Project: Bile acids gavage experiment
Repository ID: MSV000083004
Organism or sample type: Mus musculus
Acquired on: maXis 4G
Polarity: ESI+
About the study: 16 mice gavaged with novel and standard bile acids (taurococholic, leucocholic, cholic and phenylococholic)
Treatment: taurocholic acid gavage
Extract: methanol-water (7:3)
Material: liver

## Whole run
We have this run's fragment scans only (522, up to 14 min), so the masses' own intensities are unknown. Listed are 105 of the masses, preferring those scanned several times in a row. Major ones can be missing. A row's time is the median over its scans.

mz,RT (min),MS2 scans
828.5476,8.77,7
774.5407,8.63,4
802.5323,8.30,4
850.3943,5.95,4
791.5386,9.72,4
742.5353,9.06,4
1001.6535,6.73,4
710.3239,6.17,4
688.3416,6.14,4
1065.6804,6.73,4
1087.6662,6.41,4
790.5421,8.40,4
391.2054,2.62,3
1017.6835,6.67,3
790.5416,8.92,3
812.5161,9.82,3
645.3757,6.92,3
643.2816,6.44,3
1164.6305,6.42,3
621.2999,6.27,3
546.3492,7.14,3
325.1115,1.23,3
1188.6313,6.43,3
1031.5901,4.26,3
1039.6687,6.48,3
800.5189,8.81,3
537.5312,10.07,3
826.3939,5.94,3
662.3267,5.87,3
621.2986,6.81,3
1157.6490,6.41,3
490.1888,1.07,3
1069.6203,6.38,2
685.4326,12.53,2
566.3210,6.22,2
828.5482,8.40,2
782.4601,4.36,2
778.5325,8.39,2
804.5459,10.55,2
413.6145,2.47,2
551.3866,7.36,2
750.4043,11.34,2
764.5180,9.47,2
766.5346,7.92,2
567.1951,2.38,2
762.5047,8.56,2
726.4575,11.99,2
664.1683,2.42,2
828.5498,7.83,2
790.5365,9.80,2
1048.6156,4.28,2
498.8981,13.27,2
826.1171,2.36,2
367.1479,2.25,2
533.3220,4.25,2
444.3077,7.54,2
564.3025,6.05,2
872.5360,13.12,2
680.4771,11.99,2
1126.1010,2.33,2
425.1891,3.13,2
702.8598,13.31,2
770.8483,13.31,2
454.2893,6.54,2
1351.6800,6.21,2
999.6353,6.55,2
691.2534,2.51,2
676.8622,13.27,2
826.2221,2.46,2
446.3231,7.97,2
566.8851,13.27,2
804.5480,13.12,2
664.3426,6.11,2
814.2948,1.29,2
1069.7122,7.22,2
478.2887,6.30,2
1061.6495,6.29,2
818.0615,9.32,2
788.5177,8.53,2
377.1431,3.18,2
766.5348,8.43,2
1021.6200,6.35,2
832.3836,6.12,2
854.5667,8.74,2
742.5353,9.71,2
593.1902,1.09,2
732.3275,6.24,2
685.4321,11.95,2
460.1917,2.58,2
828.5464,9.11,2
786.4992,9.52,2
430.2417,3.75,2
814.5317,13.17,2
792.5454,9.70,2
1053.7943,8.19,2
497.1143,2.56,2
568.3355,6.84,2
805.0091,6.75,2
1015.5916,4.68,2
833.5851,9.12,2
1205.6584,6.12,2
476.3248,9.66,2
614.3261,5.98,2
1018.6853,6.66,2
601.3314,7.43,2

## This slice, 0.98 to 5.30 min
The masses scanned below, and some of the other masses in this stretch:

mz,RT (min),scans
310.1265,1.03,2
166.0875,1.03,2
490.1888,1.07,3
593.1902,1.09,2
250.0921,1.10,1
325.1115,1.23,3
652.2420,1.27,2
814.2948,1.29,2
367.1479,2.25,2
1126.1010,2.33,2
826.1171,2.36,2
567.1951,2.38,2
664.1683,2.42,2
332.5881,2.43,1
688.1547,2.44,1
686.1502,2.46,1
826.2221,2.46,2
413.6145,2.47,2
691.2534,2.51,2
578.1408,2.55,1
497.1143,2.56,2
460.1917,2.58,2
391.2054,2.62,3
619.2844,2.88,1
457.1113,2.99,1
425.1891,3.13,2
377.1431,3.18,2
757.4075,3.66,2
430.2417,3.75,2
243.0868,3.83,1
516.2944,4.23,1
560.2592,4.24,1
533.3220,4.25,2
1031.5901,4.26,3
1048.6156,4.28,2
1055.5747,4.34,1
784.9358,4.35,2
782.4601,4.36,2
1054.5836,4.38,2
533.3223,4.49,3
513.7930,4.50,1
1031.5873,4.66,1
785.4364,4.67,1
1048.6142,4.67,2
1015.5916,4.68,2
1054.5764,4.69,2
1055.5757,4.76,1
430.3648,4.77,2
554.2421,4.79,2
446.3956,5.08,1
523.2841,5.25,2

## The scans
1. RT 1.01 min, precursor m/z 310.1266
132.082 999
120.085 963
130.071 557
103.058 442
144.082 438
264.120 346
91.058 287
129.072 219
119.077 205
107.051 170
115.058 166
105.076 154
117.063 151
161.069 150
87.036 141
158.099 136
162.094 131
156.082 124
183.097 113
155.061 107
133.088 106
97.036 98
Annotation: Best ion formula, uncertain: C15H20NO6+. Much of the strong signal is not assigned to this ion.

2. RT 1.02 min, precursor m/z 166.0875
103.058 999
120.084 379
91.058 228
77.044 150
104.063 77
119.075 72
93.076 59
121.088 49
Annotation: Best ion formula, uncertain: C9H12NO2+. Much of the strong signal is not assigned to this ion.

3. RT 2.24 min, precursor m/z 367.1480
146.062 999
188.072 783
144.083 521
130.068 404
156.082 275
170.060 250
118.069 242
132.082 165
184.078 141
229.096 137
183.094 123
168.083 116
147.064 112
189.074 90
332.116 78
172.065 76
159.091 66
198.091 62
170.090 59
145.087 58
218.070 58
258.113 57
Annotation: The ion is C17H23N2O7+. A better scan would help confirm this. Much of the strong signal is not assigned to this ion.

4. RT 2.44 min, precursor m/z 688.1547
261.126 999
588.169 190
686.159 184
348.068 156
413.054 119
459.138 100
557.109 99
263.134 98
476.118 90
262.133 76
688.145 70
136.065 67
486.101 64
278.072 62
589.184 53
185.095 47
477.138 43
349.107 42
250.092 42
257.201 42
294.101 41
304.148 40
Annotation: [M+H]+ of C21H35N7O13P2S; best candidate, uncertain: 3'-Dephosphocoenzyme A, CC(C)(COP(=O)(O)OP(=O)(O)OCC1OC(n2cnc3c(N)ncnc32)C(O)C1O)C(O)C(=O)NCCC(=O)NCCS. A better scan would help confirm this.
Candidates for C21H35N7O13P2S [M+H]+, with the chance of each:
3'-Dephosphocoenzyme A, CC(C)(COP(=O)(O)OP(=O)(O)OCC1OC(n2cnc3c(N)ncnc32)C(O)C1O)C(O)C(=O)NCCC(=O)NCCS: 0.60
something else: 0.40
Assigned peaks:
m/z 588.169 C19H36N5O10P2S+
m/z 257.201 C17H25N2+

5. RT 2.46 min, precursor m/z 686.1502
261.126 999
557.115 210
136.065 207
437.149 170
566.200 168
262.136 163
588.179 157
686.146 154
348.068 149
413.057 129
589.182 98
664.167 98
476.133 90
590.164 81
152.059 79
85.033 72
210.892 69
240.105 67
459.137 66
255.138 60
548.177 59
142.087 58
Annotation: Neutral losses: H3PO4 to 588.179, C5H7NO3 to 557.115. Formula: undetermined. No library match.

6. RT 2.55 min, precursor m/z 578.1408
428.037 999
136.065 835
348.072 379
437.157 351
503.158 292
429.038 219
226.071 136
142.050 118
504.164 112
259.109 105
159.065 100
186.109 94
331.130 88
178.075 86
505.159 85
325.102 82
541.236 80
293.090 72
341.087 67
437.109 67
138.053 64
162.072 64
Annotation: By mass alone: 142.050 C6H8NO3+. Formula: undetermined. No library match.

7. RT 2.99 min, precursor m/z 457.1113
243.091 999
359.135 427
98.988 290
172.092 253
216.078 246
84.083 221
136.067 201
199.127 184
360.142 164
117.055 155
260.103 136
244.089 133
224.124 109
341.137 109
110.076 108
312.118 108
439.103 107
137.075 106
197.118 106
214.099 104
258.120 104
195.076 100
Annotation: [M+H]+ of C17H21N4O9P; best candidate, uncertain: flavin mononucleotide, Cc1cc2nc3c(O)nc(=O)nc-3n(CC(O)C(O)C(O)COP(=O)(O)O)c2cc1C. A better scan would help confirm this.
Candidates for C17H21N4O9P [M+H]+, with the chance of each:
flavin mononucleotide, Cc1cc2nc3c(O)nc(=O)nc-3n(CC(O)C(O)C(O)COP(=O)(O)O)c2cc1C: 0.70
Cc1ccc2c(nc3c(=O)[nH]c(=O)nc-3n2CC(O)C(O)C(O)COP(=O)(O)O)c1C: 0.06
Cc1cc2nc3c(=O)[nH]c(=O)nc-3n(CC(O)C(OP(=O)(O)O)C(O)CO)c2cc1C: 0.04
Cc1cc2nc3c(=O)[nH]c(=O)nc-3n(CC(O)C(O)C(CO)OP(=O)(O)O)c2cc1C: 0.04
something else: 0.16
Assigned peaks:
m/z 439.103 C17H20N4O8P+
m/z 359.135 C17H19N4O5+
m/z 260.103 C13H14N3O3+
m/z 216.078 C11H10N3O2+
m/z 197.118 C11H17O3+
m/z 195.076 C9H11N2O3+
m/z 117.055 C5H9O3+

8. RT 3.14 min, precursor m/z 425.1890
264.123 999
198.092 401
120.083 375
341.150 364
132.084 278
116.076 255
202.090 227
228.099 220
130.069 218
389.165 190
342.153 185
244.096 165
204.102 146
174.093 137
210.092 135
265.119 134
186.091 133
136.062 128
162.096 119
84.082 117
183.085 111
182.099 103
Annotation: C20H29N2O8+; most likely C20H28N2O8 as [M+H]+. No structure assigned. Class: Carboxylic acids and derivatives. A better scan would help confirm this.
Candidates for C20H28N2O8 [M+H]+, with the chance of each:
O=C(CNC(Cc1ccccc1)C(=O)N1CCCC1C(=O)O)C(O)C(O)C(O)CO (in silico): 0.17
O=C(O)C1CCCN1C(=O)C(Cc1ccccc1)NCC1(O)OC(CO)C(O)C1O (in silico): 0.04
something else: 0.79
Assigned peaks:
m/z 341.150 C19H21N2O4+
m/z 265.119 C13H17N2O4+
m/z 264.123 C14H18NO4+
m/z 244.096 C14H14NO3+
m/z 228.099 C11H16O5+•
m/z 210.092 C14H12NO+
m/z 204.102 C12H14NO2+
m/z 198.092 C13H12NO+
m/z 186.091 C12H12NO+

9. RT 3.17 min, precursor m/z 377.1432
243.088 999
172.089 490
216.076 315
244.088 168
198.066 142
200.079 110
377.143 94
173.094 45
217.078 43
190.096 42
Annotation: Level 3: C17H20N4O6 | [M+H]+ | Riboflavin or isomer | Cc1cc2nc3c(=O)[nH]c(=O)nc-3n(CC(O)C(O)C(O)CO)c2cc1C. (Organoheterocyclic compounds / Pteridines and derivatives).
Assigned peaks:
m/z 377.143 precursor
m/z 244.088 C16H10N3+
m/z 216.076 C11H10N3O2+
m/z 200.079 C8H12N2O4+•
m/z 198.066 C11H8N3O+
m/z 172.089 C12H12O+•

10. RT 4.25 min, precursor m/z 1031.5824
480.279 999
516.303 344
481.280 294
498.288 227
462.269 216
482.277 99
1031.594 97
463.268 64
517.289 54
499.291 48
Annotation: The ion is C52H91N2O14S2+. Class: Steroids and steroid derivatives.

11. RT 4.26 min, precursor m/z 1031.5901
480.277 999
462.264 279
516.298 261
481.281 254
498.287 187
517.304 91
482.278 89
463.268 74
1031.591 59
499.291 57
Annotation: The ion is C52H91N2O14S2+. Class: Steroids and steroid derivatives.
Assigned peaks:
m/z 1031.591 precursor
m/z 462.264 C29H36NO4+

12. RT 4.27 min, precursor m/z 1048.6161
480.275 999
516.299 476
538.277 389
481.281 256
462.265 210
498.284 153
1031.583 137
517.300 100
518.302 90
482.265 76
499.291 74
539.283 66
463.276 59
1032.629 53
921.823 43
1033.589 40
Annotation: The ion is C52H94N3O14S2+. This ion alone may not settle the call.

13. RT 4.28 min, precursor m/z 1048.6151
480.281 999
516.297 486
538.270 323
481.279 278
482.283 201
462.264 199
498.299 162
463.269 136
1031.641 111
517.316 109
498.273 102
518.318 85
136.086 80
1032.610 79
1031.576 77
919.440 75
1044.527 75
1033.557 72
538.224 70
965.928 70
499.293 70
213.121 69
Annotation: Best ion formula, uncertain: C52H94N3O14S2+. This ion alone may not settle the call.

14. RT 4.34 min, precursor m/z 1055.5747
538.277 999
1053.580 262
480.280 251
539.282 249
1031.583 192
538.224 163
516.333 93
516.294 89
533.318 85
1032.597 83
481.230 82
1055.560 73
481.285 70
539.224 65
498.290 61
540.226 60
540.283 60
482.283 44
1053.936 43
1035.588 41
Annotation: The ion is C52H90N2NaO14S2+. What was isolated is the M+2 isotope of that ion.

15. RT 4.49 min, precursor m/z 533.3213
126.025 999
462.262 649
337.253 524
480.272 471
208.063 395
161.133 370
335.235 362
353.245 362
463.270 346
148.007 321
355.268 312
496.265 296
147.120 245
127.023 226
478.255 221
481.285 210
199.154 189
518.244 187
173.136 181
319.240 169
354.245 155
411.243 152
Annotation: C26H49N2O7S+; most likely C26H45NO7S as [M+NH4]+. No structure assigned. Class: Steroids and steroid derivatives.
Candidates for C26H45NO7S [M+NH4]+, with the chance of each:
taurohyocholic acid, CC(CCC(=O)NCCS(=O)(=O)O)C1CCC2C3C(O)C(O)C4CC(O)CCC4(C)C3CCC12C: 0.10
CC(CCC(=O)NCCS(=O)(=O)O)C1CCC2C3(O)CCC4CC(O)CCC4(C)C3CC(O)C12C: 0.07
something else: 0.83
Assigned peaks:
m/z 481.285 C26H43NO5S+•
m/z 411.243 C19H39O7S+
m/z 355.268 C21H39O2S+
m/z 354.245 C23H32NO2+
m/z 353.245 C19H33N2O4+
m/z 335.235 C19H31N2O3+
m/z 319.240 C19H31N2O2+
m/z 173.136 C10H21S+
m/z 161.133 C12H17+
m/z 148.007 C4H6NO3S+
m/z 147.120 C8H19S+
m/z 126.025 C5H6N2S+•

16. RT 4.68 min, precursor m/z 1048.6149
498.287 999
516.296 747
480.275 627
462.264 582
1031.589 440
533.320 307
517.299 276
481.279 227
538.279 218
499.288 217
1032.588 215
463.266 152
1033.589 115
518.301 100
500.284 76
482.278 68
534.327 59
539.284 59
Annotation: Best ion formula, uncertain: C52H94N3O14S2+. This ion alone may not settle the call.
Assigned peaks:
m/z 1032.588 C51H90N3O14S2+
m/z 1031.589 C52H91N2O14S2+

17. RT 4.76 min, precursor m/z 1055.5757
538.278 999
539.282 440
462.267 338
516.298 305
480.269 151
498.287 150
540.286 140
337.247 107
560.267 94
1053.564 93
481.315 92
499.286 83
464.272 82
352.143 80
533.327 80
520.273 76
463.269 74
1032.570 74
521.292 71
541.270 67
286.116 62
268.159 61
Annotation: The ion is C52H90N2NaO14S2+. What was isolated is the M+2 isotope of that ion.

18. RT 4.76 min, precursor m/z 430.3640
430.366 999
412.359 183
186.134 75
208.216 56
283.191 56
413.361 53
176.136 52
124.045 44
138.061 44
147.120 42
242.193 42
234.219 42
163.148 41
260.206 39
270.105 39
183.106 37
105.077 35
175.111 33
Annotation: Best ion formula, uncertain: C28H48NO2+.

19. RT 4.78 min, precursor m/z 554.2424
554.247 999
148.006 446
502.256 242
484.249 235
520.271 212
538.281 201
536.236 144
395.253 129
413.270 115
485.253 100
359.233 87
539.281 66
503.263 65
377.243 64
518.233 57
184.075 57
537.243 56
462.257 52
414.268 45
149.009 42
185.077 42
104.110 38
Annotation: Neutral losses: H2O to 536.236. Formula: undetermined. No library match.

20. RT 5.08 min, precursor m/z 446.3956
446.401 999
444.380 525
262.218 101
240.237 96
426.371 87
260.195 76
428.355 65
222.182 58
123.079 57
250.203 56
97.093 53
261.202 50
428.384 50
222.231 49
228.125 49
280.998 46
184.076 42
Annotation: Best ion formula, uncertain: C29H52NO2+. A better scan would help confirm this.

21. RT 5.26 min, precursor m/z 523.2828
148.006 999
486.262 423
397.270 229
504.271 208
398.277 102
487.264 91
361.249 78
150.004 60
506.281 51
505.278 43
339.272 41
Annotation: Best ion formula, uncertain: C26H45NNaO6S+. What was isolated is the M+1 isotope of that ion.

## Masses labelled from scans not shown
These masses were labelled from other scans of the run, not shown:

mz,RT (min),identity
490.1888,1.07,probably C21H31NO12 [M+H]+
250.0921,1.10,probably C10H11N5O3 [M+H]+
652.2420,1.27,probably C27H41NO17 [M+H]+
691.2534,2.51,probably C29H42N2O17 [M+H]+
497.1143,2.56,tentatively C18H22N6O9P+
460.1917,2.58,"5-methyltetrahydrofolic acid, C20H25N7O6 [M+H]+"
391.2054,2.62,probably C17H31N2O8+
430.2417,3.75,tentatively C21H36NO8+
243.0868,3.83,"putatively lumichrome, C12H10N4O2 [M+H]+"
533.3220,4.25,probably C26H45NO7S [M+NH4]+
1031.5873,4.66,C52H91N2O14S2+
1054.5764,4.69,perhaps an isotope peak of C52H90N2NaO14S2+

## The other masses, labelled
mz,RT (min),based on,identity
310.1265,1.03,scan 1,tentatively C15H20NO6+ (the spectrum may be mixed)
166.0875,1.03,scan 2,tentatively C9H12NO2+ (the spectrum may be mixed)
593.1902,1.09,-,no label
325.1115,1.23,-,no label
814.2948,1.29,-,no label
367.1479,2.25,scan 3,probably C17H23N2O7+ (the spectrum may be mixed)
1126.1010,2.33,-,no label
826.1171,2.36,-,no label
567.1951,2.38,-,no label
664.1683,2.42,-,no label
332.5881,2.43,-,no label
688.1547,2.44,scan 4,"tentatively 3'-Dephosphocoenzyme A, C21H35N7O13P2S [M+H]+"
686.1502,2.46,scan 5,no label
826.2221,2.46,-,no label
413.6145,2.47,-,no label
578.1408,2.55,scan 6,no label
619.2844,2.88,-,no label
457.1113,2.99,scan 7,"tentatively flavin mononucleotide, C17H21N4O9P [M+H]+"
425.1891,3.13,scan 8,probably C20H28N2O8 [M+H]+
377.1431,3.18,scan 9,"tentatively Riboflavin or an isomer, C17H20N4O6 [M+H]+"
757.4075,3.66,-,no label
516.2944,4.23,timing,probably [M+H]+ of the molecule that gives 533.3220 (C26H45NO7S)
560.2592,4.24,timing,probably [M+2Na-H]+ of the molecule that gives 533.3220 (C26H45NO7S)
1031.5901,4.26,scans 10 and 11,C52H91N2O14S2+
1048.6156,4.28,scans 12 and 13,probably C52H94N3O14S2+
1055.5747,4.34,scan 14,perhaps an isotope peak of C52H90N2NaO14S2+
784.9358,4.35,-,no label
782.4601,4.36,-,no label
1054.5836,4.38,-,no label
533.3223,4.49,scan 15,probably C26H45NO7S [M+NH4]+
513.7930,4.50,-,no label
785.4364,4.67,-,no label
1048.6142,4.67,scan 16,tentatively C52H94N3O14S2+
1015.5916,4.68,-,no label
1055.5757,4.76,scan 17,perhaps an isotope peak of C52H90N2NaO14S2+
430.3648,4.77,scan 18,tentatively C28H48NO2+
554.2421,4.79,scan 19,no label
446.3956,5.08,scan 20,tentatively C29H52NO2+
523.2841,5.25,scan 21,perhaps an isotope peak of C26H45NNaO6S+

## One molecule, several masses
- At 4.25 min, 3 masses probably come from one molecule, C26H45NO7S: 533.3220 [M+NH4]+, 516.2944 [M+H]+ and 560.2592 [M+2Na-H]+.